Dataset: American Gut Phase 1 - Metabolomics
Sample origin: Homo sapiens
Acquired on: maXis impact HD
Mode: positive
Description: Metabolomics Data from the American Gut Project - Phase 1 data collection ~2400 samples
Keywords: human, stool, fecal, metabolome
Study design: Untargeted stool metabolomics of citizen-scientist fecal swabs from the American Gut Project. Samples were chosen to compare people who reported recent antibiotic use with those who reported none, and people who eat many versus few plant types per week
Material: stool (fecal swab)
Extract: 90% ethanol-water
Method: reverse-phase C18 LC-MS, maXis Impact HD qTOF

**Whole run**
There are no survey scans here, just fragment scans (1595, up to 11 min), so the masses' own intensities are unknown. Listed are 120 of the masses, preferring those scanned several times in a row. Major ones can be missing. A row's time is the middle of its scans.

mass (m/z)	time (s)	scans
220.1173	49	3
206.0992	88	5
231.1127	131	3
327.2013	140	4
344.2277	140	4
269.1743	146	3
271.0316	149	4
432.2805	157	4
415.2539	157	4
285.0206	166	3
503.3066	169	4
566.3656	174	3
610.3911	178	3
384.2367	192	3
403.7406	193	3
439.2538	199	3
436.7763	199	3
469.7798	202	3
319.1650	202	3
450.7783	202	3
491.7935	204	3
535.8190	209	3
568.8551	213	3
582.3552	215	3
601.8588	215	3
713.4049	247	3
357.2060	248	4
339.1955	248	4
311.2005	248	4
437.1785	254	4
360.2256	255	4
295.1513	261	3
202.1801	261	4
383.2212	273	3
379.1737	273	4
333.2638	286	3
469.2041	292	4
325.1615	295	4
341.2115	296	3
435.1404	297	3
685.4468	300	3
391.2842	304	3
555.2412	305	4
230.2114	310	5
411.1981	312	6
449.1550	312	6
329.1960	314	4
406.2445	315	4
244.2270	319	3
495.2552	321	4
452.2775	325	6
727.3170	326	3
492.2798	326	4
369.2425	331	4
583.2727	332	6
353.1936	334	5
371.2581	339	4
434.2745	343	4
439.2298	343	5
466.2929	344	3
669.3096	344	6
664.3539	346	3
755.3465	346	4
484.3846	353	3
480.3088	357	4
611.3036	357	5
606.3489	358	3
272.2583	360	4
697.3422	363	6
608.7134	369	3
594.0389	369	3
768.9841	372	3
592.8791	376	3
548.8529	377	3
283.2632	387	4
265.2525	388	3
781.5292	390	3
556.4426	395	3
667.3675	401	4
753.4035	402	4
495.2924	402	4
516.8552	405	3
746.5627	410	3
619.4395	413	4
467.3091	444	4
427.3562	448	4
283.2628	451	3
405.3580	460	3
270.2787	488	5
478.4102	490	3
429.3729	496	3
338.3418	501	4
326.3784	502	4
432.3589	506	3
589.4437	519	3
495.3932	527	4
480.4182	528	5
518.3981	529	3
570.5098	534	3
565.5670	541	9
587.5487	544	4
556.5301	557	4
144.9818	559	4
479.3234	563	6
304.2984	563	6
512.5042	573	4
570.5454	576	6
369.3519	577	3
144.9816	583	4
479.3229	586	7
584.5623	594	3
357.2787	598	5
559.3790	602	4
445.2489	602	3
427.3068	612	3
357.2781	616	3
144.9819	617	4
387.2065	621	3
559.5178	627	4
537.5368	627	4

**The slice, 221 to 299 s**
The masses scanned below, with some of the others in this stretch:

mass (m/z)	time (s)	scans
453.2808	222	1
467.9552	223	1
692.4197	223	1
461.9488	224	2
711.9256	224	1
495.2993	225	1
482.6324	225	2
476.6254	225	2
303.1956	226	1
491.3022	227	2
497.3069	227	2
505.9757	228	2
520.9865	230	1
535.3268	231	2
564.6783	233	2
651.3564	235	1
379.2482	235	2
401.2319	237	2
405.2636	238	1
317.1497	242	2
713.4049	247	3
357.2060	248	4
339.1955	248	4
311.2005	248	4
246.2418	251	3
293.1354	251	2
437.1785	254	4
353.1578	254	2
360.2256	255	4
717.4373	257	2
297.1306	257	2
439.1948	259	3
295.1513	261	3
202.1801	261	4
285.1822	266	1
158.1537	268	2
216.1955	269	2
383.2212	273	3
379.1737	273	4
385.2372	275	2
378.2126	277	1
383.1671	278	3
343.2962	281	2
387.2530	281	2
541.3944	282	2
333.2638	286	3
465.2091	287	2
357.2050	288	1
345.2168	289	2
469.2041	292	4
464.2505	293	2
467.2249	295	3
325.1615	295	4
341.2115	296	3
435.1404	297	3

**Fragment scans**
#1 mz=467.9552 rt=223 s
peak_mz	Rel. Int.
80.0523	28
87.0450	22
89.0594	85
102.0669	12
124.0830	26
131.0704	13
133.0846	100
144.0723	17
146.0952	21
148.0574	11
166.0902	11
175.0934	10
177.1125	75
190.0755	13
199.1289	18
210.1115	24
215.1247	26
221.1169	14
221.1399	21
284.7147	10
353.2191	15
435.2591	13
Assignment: Fragments with one fitting formula: 146.0952 C10H12N+, 131.0704 C6H11O3+, 89.0594 C4H9O2+.

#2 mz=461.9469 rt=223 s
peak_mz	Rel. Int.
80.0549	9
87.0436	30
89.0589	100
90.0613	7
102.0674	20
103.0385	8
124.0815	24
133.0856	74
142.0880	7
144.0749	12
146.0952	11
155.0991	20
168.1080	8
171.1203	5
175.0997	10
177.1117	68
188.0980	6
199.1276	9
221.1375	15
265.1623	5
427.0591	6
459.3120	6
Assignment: Fragments with one fitting formula: 146.0952 C10H12N+, 103.0385 C4H7O3+, 89.0589 C4H9O2+, 87.0436 C4H7O2+.

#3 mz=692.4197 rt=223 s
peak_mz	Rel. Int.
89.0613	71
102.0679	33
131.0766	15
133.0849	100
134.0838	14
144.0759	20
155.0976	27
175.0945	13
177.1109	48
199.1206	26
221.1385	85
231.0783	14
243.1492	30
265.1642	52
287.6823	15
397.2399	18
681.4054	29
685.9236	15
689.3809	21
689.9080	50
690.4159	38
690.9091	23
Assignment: Tentative composition C34H62NO13+. This scan alone may not settle the call.

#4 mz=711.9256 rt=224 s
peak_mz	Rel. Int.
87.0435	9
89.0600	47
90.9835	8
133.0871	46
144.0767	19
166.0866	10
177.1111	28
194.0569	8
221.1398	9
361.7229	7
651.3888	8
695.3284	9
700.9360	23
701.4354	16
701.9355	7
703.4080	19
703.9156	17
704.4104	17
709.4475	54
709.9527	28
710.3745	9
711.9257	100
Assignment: Fragments with one fitting formula: 166.0866 C9H12NO2+, 89.0600 C4H9O2+, 87.0435 C4H7O2+.

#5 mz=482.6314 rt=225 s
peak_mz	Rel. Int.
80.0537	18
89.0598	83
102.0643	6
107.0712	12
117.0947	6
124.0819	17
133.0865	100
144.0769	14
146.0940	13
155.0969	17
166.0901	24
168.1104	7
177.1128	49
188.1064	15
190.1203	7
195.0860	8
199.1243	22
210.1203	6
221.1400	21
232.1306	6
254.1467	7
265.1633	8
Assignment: Fragments with one fitting formula: 133.0865 C6H13O3+, 89.0598 C4H9O2+.

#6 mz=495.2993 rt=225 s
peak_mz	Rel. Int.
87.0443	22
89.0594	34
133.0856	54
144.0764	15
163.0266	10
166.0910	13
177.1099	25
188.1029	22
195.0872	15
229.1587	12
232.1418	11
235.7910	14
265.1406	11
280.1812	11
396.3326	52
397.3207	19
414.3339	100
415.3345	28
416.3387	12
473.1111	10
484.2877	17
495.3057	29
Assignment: Precursor loses H3PO4 to 397.3207. Fragments with one fitting formula: 89.0594 C4H9O2+, 87.0443 C4H7O2+.

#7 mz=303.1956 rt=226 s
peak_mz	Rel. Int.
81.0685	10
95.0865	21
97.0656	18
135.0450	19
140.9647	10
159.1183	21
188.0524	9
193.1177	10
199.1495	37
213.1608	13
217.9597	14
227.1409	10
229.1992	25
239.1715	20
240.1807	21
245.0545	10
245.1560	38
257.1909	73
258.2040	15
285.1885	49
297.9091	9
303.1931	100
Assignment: Tentative composition C19H27O3+.

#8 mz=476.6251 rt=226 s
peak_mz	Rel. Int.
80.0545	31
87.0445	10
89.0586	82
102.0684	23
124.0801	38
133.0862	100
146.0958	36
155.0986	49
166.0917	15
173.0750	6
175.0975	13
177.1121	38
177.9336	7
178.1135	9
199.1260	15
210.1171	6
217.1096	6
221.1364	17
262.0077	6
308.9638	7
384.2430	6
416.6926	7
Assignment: Fragments with one fitting formula: 146.0958 C10H12N+, 133.0862 C6H13O3+, 89.0586 C4H9O2+, 87.0445 C4H7O2+.

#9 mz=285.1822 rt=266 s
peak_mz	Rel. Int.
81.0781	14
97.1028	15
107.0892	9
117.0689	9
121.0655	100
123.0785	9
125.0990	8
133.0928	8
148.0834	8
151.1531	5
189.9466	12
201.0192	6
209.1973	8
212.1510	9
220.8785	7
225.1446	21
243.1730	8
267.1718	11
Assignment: Precursor loses H2O to 267.1718. Fragments with one fitting formula: 117.0689 C9H9+.

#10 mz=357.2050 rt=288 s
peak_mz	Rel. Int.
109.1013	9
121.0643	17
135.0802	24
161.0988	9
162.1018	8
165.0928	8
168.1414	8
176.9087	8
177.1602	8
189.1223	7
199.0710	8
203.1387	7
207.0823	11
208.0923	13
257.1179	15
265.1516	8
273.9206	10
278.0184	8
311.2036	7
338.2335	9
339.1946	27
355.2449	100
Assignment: Precursor loses H2O to 339.1946. Fragments with one fitting formula: 162.1018 C9H12N3+, 135.0802 C9H11O+, 109.1013 C8H13+.

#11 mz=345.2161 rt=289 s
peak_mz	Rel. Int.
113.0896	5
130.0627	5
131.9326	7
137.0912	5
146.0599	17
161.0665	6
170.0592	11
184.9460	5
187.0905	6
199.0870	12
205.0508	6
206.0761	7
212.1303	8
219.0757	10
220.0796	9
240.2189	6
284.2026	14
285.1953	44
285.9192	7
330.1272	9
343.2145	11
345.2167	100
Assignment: Tentative composition C20H29N2O3+. This scan alone may not settle the call.

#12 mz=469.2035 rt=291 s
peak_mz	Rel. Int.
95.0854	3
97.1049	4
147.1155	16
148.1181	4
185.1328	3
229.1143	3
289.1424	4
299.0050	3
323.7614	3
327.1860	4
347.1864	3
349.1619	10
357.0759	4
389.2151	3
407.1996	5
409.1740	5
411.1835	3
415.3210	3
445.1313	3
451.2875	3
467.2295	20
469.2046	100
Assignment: Tentative composition C21H34NaO10+. This scan alone may not settle the call.

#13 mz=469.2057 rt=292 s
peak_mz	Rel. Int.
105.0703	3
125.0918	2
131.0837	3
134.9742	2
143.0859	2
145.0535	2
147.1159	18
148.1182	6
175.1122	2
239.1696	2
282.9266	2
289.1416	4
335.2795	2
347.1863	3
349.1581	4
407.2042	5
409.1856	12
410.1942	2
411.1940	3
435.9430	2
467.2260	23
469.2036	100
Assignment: Tentative composition C21H34NaO10+. This scan alone may not settle the call. Estimated probability 0.81.
Peaks: 469.2036 = precursor; 409.1856 = C21H29O8+; 407.2042 = C20H32NaO7+ loss of CH2O3; 347.1863 = C20H27O5+; 289.1416 = C15H22NaO4+; 175.1122 = C12H15O+; 147.1159 = C11H15+; 143.0859 = C11H11+; 105.0703 = C8H9+

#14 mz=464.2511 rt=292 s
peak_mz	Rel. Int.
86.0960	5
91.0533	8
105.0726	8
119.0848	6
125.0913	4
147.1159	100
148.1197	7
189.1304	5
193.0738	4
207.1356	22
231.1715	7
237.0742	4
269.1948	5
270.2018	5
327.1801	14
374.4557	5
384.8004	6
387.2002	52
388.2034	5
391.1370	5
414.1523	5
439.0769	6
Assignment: C21H38NO10+; most likely C21H34O10 as [M+NH4]+. No structure assigned. This scan alone may not settle the call. Estimated probability 0.79.
Peaks: 387.2002 = C19H31O8+ loss of C2H7NO2; 327.1801 = C17H27O6+; 237.0742 = C12H13O5+; 147.1159 = C11H15+; 119.0848 = C9H11+; 91.0533 = C7H7+

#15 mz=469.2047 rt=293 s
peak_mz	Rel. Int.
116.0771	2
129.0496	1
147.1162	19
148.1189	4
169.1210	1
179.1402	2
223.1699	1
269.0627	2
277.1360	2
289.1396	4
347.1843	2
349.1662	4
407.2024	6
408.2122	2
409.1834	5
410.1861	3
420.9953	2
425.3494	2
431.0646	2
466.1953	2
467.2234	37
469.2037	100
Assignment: Appears at about the same time as scan 14, and the two masses fit one molecule, C21H34O10, as [M+NH4]+ there and [M+Na]+ here. The ion is then C21H34NaO10+.

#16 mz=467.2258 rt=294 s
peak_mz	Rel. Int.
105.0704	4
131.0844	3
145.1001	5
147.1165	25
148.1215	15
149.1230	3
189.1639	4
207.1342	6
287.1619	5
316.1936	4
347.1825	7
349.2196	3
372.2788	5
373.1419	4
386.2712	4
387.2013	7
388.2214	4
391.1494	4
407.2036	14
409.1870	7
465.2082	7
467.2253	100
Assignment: Tentative composition C22H36NaO9+. This scan alone may not settle the call. Estimated probability 0.78.
Peaks: 467.2253 = precursor; 407.2036 = C20H32NaO7+ loss of C2H4O2; 388.2214 = C21H33NaO5+•; 387.2013 = C19H31O8+ loss of C3H5NaO; 349.2196 = C17H33O7+; 287.1619 = C16H24NaO3+; 207.1342 = C11H20NaO2+; 189.1639 = C14H21+; 147.1165 = C11H15+; 145.1001 = C11H13+; 131.0844 = C10H11+; 105.0704 = C8H9+

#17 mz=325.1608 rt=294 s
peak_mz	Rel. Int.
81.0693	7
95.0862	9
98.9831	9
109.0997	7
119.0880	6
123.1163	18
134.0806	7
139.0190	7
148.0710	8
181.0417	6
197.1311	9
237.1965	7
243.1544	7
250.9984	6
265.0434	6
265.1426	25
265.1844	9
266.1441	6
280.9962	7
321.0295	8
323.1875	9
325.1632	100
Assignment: Tentative composition C15H26NaO6+. This scan alone may not settle the call.

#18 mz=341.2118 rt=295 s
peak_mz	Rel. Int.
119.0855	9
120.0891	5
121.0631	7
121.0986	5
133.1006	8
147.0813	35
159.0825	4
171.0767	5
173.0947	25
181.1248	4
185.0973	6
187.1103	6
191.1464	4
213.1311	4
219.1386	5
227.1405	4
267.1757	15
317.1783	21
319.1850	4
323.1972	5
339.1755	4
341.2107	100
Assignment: The ion is C22H29O3+.

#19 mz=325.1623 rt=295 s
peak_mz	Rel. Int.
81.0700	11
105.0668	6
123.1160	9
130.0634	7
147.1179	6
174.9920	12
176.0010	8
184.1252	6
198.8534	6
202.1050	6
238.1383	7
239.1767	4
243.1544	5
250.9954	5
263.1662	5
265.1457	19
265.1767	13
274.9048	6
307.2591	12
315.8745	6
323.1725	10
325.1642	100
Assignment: Fragments with one fitting formula: 123.1160 C9H15+, 81.0700 C6H9+.

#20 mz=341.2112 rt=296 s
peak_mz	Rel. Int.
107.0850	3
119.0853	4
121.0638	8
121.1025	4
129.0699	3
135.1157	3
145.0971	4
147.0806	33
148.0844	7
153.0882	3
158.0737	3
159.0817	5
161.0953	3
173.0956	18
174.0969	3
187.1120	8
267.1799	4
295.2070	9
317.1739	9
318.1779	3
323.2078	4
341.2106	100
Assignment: The ion is C22H29O3+. Estimated probability 0.99.
Structure candidates, most likely first: 0.14 COc1ccc2c(c1)CCC1C2CCC2(C)C1CCC21CCC(=O)O1 as [M+H]+; 0.05 CC1CC2C3CCC4=CC(=O)C=CC4(C)C3C(O)CC2(C)C1C(=O)CO as [M+H-H2O]+; 0.04 C#CCC1(O)CCC2C3CCC4=CC(=O)C=CC4(C)C3C(O)CC21C as [M+H]+; 0.04 COc1ccc2c(c1)CCC1C2CCC2(C)C3CC(=O)OC(C3)CC12 as [M+H]+; 0.73 other
Peaks: 341.2106 = precursor; 187.1120 = C13H15O+; 173.0956 = C12H13O+; 161.0953 = C11H13O+; 147.0806 = C10H11O+; 135.1157 = C10H15+; 129.0699 = C10H9+; 121.0638 = C8H9O+; 119.0853 = C9H11+; 107.0850 = C8H11+

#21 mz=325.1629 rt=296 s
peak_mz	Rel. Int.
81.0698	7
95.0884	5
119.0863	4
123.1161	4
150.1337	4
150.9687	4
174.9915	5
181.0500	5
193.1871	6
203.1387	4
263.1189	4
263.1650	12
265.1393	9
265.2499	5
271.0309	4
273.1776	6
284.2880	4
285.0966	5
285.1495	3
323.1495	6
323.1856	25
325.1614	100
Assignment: Tentative composition C15H26NaO6+. This scan alone may not settle the call.

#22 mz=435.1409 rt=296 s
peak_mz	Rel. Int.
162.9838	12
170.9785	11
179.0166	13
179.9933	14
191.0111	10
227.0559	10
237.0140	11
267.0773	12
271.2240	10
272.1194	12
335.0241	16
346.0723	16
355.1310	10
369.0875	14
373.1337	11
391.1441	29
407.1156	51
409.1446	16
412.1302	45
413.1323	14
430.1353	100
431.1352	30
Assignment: Tentative composition C23H24NaO7+. Some main peaks are unassigned, so the spectrum may be mixed.

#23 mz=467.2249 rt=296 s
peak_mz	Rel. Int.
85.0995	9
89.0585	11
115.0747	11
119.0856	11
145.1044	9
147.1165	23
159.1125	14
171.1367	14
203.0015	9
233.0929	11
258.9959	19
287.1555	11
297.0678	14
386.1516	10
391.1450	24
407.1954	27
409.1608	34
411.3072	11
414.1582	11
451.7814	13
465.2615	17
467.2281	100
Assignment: Fragments with one fitting formula: 147.1165 C11H15+, 119.0856 C9H11+, 89.0585 C4H9O2+.

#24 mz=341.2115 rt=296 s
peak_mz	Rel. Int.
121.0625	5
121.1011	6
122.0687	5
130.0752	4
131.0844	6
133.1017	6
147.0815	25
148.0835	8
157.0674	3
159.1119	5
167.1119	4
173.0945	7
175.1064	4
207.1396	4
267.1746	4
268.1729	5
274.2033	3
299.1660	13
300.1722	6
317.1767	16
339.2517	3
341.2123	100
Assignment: Tentative composition C22H29O3+.

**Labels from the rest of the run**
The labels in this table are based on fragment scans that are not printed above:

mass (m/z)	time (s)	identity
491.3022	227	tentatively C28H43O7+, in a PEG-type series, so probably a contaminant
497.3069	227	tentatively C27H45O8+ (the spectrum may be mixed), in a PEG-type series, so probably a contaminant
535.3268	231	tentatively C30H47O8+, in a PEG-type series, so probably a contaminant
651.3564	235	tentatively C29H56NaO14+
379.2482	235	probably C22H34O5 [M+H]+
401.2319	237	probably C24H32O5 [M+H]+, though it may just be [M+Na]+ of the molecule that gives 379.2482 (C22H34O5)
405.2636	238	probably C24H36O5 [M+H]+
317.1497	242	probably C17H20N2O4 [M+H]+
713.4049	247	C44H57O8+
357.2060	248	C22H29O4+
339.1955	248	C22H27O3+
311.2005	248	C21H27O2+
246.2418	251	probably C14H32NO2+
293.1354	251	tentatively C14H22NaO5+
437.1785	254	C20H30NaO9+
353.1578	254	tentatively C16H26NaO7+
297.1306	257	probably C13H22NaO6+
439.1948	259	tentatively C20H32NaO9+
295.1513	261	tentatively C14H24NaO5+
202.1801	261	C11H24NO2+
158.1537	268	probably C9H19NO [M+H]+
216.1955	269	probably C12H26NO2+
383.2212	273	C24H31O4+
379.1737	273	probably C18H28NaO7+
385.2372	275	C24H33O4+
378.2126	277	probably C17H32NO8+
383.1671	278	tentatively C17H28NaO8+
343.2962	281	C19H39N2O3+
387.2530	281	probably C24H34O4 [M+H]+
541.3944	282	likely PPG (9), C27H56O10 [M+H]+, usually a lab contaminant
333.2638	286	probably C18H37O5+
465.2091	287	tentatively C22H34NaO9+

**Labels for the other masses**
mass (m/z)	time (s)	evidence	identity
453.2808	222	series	likely an ethoxylated polymer, one of a series with steps of C2H4O
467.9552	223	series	likely an ethoxylated polymer, one of a series with steps of C2H4O
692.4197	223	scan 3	tentatively C34H62NO13+, in a PEG-type series, so probably a contaminant
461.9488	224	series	likely an ethoxylated polymer, one of a series with steps of C2H4O
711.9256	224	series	likely an ethoxylated polymer, one of a series with steps of C2H4O
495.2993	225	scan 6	unknown
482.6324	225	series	likely an ethoxylated polymer, one of a series with steps of C2H4O
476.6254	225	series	likely an ethoxylated polymer, one of a series with steps of C2H4O
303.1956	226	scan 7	tentatively C19H27O3+
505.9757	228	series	likely an ethoxylated polymer, one of a series with steps of C2H4O
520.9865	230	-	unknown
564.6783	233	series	likely an ethoxylated polymer, one of a series with steps of C2H4O
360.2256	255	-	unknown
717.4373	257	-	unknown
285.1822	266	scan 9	unknown
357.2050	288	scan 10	unknown
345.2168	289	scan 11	tentatively C20H29N2O3+
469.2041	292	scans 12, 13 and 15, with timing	probably [M+Na]+ of the molecule that gives 464.2505 (C21H34O10)
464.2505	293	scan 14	probably C21H34O10 [M+NH4]+
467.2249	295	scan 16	tentatively C22H36NaO9+
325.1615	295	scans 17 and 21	tentatively C15H26NaO6+
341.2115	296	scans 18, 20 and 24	probably C22H29O3+
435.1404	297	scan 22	tentatively C23H24NaO7+ (the spectrum may be mixed)

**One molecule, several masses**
- At 293 s, 2 masses probably come from one molecule, C21H34O10: 464.2505 [M+NH4]+ and 469.2041 [M+Na]+.